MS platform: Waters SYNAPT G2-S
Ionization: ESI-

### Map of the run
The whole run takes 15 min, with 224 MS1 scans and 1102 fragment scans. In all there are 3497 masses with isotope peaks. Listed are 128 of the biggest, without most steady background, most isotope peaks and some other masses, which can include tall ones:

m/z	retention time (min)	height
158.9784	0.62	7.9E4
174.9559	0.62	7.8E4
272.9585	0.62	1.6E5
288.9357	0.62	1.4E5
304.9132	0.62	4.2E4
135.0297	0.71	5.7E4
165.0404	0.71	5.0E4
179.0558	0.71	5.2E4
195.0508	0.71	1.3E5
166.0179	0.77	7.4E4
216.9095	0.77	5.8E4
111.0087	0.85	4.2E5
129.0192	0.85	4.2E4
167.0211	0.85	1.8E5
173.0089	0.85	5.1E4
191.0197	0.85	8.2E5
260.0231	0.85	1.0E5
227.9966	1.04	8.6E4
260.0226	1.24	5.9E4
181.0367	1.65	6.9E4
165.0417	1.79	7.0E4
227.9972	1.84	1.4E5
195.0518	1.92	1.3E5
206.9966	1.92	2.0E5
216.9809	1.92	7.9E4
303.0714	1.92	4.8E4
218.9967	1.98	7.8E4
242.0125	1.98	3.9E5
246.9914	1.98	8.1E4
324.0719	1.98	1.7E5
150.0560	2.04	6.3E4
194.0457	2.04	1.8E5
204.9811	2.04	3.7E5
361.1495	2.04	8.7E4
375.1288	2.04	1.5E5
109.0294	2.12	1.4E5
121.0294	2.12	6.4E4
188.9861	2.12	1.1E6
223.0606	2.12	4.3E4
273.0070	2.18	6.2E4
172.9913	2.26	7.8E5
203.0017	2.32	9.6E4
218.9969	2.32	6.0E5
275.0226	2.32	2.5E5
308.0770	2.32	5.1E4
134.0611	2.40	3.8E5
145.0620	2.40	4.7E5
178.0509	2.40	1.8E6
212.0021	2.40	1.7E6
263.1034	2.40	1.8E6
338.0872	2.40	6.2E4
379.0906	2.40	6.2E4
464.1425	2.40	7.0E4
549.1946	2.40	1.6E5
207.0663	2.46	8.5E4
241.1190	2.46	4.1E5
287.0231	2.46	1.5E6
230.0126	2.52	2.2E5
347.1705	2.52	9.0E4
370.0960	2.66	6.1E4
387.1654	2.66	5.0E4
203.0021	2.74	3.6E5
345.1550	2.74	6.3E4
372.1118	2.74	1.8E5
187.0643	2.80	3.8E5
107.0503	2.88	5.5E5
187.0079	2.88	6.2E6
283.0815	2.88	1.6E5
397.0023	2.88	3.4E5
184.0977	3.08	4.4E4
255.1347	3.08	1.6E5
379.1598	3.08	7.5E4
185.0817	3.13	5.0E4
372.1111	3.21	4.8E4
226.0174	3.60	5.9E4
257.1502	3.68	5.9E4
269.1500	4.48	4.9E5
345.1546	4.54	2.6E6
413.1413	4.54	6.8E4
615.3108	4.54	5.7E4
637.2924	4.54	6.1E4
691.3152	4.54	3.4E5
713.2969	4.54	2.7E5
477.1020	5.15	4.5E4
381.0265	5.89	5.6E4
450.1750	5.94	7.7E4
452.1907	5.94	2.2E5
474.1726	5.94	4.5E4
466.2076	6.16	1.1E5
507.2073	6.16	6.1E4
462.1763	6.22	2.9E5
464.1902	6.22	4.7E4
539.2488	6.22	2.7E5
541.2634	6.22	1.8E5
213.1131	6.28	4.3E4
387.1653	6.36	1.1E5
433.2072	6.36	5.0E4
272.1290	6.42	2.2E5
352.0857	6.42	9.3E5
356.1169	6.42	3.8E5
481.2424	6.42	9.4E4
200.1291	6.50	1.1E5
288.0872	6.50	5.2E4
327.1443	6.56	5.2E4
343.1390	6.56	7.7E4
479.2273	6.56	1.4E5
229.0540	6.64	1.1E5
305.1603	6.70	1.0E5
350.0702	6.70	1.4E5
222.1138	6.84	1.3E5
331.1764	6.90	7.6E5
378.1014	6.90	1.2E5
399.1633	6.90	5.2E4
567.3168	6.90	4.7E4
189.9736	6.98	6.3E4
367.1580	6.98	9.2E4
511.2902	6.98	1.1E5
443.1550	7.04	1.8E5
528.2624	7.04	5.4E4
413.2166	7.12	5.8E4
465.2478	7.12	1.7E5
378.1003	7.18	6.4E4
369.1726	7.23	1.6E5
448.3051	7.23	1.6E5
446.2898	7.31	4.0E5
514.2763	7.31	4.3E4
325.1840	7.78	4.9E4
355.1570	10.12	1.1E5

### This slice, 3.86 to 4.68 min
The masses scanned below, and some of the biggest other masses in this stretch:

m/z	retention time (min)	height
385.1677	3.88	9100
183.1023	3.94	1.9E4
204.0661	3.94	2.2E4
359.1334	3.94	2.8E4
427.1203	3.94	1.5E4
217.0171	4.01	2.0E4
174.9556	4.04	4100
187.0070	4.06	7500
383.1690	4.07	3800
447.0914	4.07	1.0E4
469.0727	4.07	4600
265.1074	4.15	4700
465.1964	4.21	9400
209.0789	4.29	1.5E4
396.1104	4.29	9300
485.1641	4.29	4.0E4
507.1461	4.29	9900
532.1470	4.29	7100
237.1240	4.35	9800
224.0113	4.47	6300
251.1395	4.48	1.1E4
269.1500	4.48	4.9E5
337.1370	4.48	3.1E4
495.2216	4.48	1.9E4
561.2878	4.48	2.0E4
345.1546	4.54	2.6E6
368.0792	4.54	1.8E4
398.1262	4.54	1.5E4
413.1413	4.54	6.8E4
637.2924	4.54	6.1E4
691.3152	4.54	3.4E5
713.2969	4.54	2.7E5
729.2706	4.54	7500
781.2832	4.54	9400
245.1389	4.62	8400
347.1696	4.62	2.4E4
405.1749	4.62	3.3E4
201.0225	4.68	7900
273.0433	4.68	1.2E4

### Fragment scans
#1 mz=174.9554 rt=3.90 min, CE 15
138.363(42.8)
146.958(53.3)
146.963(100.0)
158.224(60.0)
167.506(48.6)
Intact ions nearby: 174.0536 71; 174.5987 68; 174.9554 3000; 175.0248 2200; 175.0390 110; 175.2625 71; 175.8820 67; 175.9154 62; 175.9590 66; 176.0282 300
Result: Likely inorganic or metal-containing ion. This scan alone may not settle the call. The spectrum may be mixed.

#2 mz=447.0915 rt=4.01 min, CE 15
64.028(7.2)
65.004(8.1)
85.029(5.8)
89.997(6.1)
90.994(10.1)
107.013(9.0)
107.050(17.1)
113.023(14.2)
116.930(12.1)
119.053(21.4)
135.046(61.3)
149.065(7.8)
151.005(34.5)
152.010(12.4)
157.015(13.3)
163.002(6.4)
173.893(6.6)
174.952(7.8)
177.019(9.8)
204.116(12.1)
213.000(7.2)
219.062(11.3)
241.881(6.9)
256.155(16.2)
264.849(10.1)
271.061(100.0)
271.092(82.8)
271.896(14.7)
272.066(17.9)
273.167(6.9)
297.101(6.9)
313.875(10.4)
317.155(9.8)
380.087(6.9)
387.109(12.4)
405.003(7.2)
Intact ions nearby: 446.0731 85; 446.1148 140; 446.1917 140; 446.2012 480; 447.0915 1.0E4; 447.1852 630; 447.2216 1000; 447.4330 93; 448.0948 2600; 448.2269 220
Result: Best ion formula, uncertain: C21H19O11-. This scan alone may not settle the call.

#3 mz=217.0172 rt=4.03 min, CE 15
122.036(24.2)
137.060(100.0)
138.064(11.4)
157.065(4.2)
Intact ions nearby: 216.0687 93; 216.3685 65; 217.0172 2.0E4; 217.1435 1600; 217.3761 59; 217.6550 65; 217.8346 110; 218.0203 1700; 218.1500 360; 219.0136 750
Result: Ion C8H9O5S-, likely [M-H]- of C8H10O5S; structure open. Likely class: Organic sulfuric acids and derivatives. This scan alone may not settle the call.
Ranked candidates for C8H10O5S [M-H]-: (5-ethyl-2-hydroxyphenyl)oxidanesulfonic acid, CCc1ccc(O)c(OS(=O)(=O)O)c1 (14%); 2-methoxy-4-methylphenol sulfate, COc1cc(C)ccc1OS(=O)(=O)O (7%); not listed (79%)
Assigned peaks: 137.060 = C8H9O2- (loss of SO3)

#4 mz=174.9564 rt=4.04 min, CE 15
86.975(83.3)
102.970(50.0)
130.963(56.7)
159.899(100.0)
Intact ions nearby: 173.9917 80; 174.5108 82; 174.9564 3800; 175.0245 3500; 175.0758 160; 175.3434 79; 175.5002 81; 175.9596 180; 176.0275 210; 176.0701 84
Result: Likely inorganic or metal-containing ion. This scan alone may not settle the call. The spectrum may be mixed.

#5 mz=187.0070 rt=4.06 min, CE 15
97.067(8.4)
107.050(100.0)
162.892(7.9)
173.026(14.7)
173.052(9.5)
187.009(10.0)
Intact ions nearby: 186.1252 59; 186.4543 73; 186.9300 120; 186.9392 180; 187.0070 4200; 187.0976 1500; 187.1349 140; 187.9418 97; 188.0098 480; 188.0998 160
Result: Best ion formula, uncertain: C7H7O4S-.
Ranked candidates for C7H8O4S [M-H]-: p-Cresol sulfate, Cc1ccc(OS(=O)(=O)O)cc1 (26%); o-cresol sulfate, Cc1ccccc1OS(=O)(=O)O (5%); not listed (69%)
Assigned peaks: 187.009 = C7H7O4S- precursor; 107.050 = C7H7O- (loss of SO3)

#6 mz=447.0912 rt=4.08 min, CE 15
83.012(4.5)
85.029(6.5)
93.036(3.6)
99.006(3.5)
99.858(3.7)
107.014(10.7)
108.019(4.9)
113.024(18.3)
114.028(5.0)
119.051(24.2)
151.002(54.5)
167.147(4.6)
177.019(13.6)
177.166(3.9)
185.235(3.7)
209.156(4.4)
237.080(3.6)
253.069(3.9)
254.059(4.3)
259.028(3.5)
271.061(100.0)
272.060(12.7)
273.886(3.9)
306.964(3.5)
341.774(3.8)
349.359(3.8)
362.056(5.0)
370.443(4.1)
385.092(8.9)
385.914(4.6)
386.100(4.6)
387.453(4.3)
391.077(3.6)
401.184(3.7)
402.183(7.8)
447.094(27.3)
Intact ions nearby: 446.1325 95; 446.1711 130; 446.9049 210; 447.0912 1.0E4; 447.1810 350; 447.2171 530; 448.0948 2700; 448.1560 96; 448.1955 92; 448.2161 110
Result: Ion C21H19O11-, likely [M-H]- of C21H20O11; structure open.
Ranked candidates for C21H20O11 [M-H]-: O=C1CC(c2ccc(O)cc2)Oc2cc(OC3OC(C(=O)O)C(O)C(O)C3O)cc(O)c21 (43%); Naringenin 4'-O-glucuronide, O=C1CC(c2ccc(OC3OC(C(=O)O)C(O)C(O)C3O)cc2)Oc2cc(O)cc(O)c21 (9%); not listed (48%)
Assigned peaks: 447.094 = C21H19O11- precursor; 385.092 = C20H17O8- (loss of CH2O3); 271.061 = C15H11O5-; 177.019 = C9H5O4-; 119.051 = C8H7O-; 113.024 = C5H5O3-; 85.029 = C4H5O2-

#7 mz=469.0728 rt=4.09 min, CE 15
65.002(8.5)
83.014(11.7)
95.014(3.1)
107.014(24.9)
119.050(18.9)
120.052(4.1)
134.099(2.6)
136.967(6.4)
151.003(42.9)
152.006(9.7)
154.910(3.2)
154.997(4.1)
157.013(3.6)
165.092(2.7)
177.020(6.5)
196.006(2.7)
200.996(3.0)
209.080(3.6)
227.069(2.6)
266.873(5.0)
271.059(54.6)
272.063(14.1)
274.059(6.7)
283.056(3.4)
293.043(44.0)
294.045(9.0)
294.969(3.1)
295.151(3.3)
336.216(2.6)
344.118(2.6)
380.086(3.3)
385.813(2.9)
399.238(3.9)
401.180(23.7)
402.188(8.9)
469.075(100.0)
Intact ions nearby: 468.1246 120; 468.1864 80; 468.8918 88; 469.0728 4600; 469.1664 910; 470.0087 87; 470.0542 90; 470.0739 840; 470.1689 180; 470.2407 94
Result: Appears at about the same time as scan 6, and the two masses fit one molecule, C21H20O11, as [M-H]- there and [M+Na-2H]- here. So this ion is probably C21H18NaO11-.
Assigned peaks: 469.075 = C21H18NaO11- precursor; 293.043 = C15H10NaO5-; 227.069 = C12H12NaO3-; 177.020 = C9H5O4-; 165.092 = C10H13O2-; 154.997 = C4H4NaO5-; 119.050 = C8H7O-; 95.014 = C5H3O2-; 83.014 = C4H3O2-; 65.002 = C4HO-

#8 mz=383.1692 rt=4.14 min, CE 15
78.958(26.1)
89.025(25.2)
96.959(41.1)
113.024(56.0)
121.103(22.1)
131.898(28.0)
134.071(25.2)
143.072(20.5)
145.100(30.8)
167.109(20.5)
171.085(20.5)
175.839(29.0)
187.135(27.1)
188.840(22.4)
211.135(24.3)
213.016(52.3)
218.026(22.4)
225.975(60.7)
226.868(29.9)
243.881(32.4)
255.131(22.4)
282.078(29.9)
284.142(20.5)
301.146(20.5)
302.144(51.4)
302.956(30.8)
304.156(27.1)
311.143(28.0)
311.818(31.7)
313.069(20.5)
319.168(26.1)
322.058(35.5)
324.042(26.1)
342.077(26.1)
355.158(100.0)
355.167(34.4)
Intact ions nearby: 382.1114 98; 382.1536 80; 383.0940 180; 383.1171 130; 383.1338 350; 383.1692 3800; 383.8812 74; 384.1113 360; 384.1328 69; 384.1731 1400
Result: Best ion formula, uncertain: C19H27O8-. This scan alone may not settle the call. Some main peaks are unassigned, so the spectrum may be mixed.

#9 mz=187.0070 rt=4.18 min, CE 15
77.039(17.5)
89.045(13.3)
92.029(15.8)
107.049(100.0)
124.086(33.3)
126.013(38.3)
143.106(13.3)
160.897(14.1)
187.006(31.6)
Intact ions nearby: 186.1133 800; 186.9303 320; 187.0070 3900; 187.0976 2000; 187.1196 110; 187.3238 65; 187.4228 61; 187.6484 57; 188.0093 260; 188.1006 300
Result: Ion C7H7O4S-, likely [M-H]- of C7H8O4S; structure open.

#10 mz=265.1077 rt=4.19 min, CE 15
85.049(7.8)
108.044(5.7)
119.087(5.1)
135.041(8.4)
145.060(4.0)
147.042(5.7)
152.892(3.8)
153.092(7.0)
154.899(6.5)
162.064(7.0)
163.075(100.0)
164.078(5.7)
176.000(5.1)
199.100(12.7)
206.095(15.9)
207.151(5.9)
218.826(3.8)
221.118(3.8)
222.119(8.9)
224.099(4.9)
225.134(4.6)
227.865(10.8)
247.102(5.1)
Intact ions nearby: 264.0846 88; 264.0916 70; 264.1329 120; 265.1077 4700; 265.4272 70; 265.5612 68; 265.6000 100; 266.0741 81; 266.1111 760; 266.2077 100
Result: Best ion formula, uncertain: C14H17O5-. Some main peaks are unassigned, so the spectrum may be mixed.

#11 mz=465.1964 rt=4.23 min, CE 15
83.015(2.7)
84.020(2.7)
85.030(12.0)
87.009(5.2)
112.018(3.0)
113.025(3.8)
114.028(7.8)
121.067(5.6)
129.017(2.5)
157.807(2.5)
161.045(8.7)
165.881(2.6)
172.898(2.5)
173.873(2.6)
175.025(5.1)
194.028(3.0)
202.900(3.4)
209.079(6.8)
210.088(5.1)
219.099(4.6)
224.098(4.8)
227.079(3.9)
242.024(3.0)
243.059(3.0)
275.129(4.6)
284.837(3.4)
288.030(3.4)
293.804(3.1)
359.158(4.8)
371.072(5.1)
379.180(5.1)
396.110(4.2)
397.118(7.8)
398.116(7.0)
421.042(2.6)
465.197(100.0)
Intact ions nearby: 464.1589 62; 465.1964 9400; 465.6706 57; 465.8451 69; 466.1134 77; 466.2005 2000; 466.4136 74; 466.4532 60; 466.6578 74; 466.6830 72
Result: Best ion formula, uncertain: C20H33O12-.

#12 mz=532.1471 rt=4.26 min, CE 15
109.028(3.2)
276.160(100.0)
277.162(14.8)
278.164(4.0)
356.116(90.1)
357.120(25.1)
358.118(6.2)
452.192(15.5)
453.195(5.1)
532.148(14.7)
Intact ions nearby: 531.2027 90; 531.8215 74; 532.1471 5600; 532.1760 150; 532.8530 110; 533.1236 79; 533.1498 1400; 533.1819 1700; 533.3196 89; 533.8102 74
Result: Best ion formula, uncertain: C22H30NO12S-.
Assigned peaks: 532.148 = C22H30NO12S- precursor; 452.192 = C22H30NO9- (loss of SO3); 356.116 = C16H22NO6S-; 276.160 = C16H22NO3-

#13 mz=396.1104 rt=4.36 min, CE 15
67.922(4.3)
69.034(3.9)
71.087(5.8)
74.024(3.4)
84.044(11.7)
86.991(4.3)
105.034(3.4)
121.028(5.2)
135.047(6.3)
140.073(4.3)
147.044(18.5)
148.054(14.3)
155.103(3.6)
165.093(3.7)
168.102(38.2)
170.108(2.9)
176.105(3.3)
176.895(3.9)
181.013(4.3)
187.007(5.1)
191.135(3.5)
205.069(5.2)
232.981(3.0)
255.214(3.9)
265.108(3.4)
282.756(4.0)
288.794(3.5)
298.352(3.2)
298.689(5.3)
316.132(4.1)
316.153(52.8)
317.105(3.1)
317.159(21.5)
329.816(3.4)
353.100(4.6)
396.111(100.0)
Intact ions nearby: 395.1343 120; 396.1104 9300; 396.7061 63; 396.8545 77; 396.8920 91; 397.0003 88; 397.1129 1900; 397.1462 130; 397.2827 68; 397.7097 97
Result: Losses from the precursor: SO3 to 316.153.

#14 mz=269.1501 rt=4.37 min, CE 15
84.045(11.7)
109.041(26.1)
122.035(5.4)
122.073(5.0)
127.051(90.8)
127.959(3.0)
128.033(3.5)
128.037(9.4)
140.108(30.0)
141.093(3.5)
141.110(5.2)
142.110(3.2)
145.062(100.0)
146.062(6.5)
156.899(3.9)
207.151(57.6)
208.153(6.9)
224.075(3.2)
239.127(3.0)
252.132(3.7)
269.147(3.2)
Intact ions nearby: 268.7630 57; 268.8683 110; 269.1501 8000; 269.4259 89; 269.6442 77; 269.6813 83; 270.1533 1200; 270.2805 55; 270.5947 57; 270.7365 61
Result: Ion C13H21N2O4-, likely [M-H]- of C13H22N2O4; structure open. Likely class: Carboxylic acids and derivatives.
Assigned peaks: 207.151 = C12H19N2O- (loss of CH2O3); 145.062 = C5H9N2O3-; 140.108 = C8H14NO-; 127.051 = C5H7N2O2-; 109.041 = C5H5N2O-; 84.045 = C4H6NO-

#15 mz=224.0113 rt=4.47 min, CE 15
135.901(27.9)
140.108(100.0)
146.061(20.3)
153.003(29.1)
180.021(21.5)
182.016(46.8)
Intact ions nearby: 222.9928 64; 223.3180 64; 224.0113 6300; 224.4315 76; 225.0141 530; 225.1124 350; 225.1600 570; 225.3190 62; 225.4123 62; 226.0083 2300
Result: The ion is C10H7ClNO3-. This scan alone may not settle the call. Some main peaks are unassigned, so the spectrum may be mixed.

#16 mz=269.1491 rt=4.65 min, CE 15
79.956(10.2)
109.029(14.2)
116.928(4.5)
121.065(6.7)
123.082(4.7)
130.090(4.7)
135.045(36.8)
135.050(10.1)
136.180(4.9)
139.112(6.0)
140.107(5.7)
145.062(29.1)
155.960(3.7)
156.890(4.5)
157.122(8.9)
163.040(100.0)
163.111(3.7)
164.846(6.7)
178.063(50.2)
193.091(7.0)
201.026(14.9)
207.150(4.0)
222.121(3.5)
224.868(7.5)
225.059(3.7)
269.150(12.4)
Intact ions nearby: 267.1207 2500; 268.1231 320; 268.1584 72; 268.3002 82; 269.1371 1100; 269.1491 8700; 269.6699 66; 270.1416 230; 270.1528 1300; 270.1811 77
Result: The ion is C13H21N2O4-. This scan alone may not settle the call.

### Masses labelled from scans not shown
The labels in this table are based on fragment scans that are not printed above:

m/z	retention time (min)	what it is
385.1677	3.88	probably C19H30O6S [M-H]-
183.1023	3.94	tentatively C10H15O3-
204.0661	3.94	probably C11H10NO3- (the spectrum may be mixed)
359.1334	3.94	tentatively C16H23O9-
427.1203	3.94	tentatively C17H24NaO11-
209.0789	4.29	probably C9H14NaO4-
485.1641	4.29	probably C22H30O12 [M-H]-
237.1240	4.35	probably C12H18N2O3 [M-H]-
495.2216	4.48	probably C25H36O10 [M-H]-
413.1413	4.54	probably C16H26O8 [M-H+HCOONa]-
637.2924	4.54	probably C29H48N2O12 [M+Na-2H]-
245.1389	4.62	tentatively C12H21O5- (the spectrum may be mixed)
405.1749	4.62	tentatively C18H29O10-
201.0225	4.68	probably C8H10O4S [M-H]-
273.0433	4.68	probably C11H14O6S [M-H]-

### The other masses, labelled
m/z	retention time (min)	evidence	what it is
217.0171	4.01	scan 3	probably C8H10O5S [M-H]-
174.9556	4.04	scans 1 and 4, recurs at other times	probably an inorganic or metal-containing ion (perhaps background, or a peak's tail)
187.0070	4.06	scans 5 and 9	probably C7H8O4S [M-H]-
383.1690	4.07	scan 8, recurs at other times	tentatively C19H27O8- (the spectrum may be mixed) (perhaps background, or a peak's tail)
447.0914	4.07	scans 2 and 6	probably C21H20O11 [M-H]-
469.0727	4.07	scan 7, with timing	probably [M+Na-2H]- of the molecule that gives 447.0914 (C21H20O11)
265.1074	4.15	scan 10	tentatively C14H17O5- (the spectrum may be mixed)
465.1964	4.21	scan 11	tentatively C20H33O12-
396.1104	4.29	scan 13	no label
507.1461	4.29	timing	probably [M+Na-2H]- of the molecule that gives 485.1641 (C22H30O12)
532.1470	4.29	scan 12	tentatively C22H30NO12S-
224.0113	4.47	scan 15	probably C10H7ClNO3- (the spectrum may be mixed)
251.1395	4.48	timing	probably [M-H-H2O]- of the molecule that gives 269.1500 (C13H22N2O4)
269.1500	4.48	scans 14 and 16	probably C13H22N2O4 [M-H]-
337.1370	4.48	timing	probably [M-H+HCOONa]- of the molecule that gives 269.1500 (C13H22N2O4)
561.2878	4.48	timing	probably [2M+Na-2H]- of the molecule that gives 269.1500 (C13H22N2O4)
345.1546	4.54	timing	probably [M-H]- of the molecule that gives 413.1413 (C16H26O8)
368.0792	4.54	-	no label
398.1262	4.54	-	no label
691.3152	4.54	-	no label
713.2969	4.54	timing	probably [2M+Na-2H]- of the molecule that gives 413.1413 (C16H26O8)
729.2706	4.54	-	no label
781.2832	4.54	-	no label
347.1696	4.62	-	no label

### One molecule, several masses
- At 4.07 min, 2 masses probably come from one molecule, C21H20O11: 447.0914 [M-H]- and 469.0727 [M+Na-2H]-.
- At 4.29 min, 2 masses probably come from one molecule, C22H30O12: 485.1641 [M-H]- and 507.1461 [M+Na-2H]-.
- At 4.48 min, 4 masses probably come from one molecule, C13H22N2O4: 269.1500 [M-H]-, 337.1370 [M-H+HCOONa]-, 251.1395 [M-H-H2O]- and 561.2878 [2M+Na-2H]-.
- At 4.54 min, 3 masses probably come from one molecule, C16H26O8: 413.1413 [M-H+HCOONa]-, 345.1546 [M-H]- and 713.2969 [2M+Na-2H]-.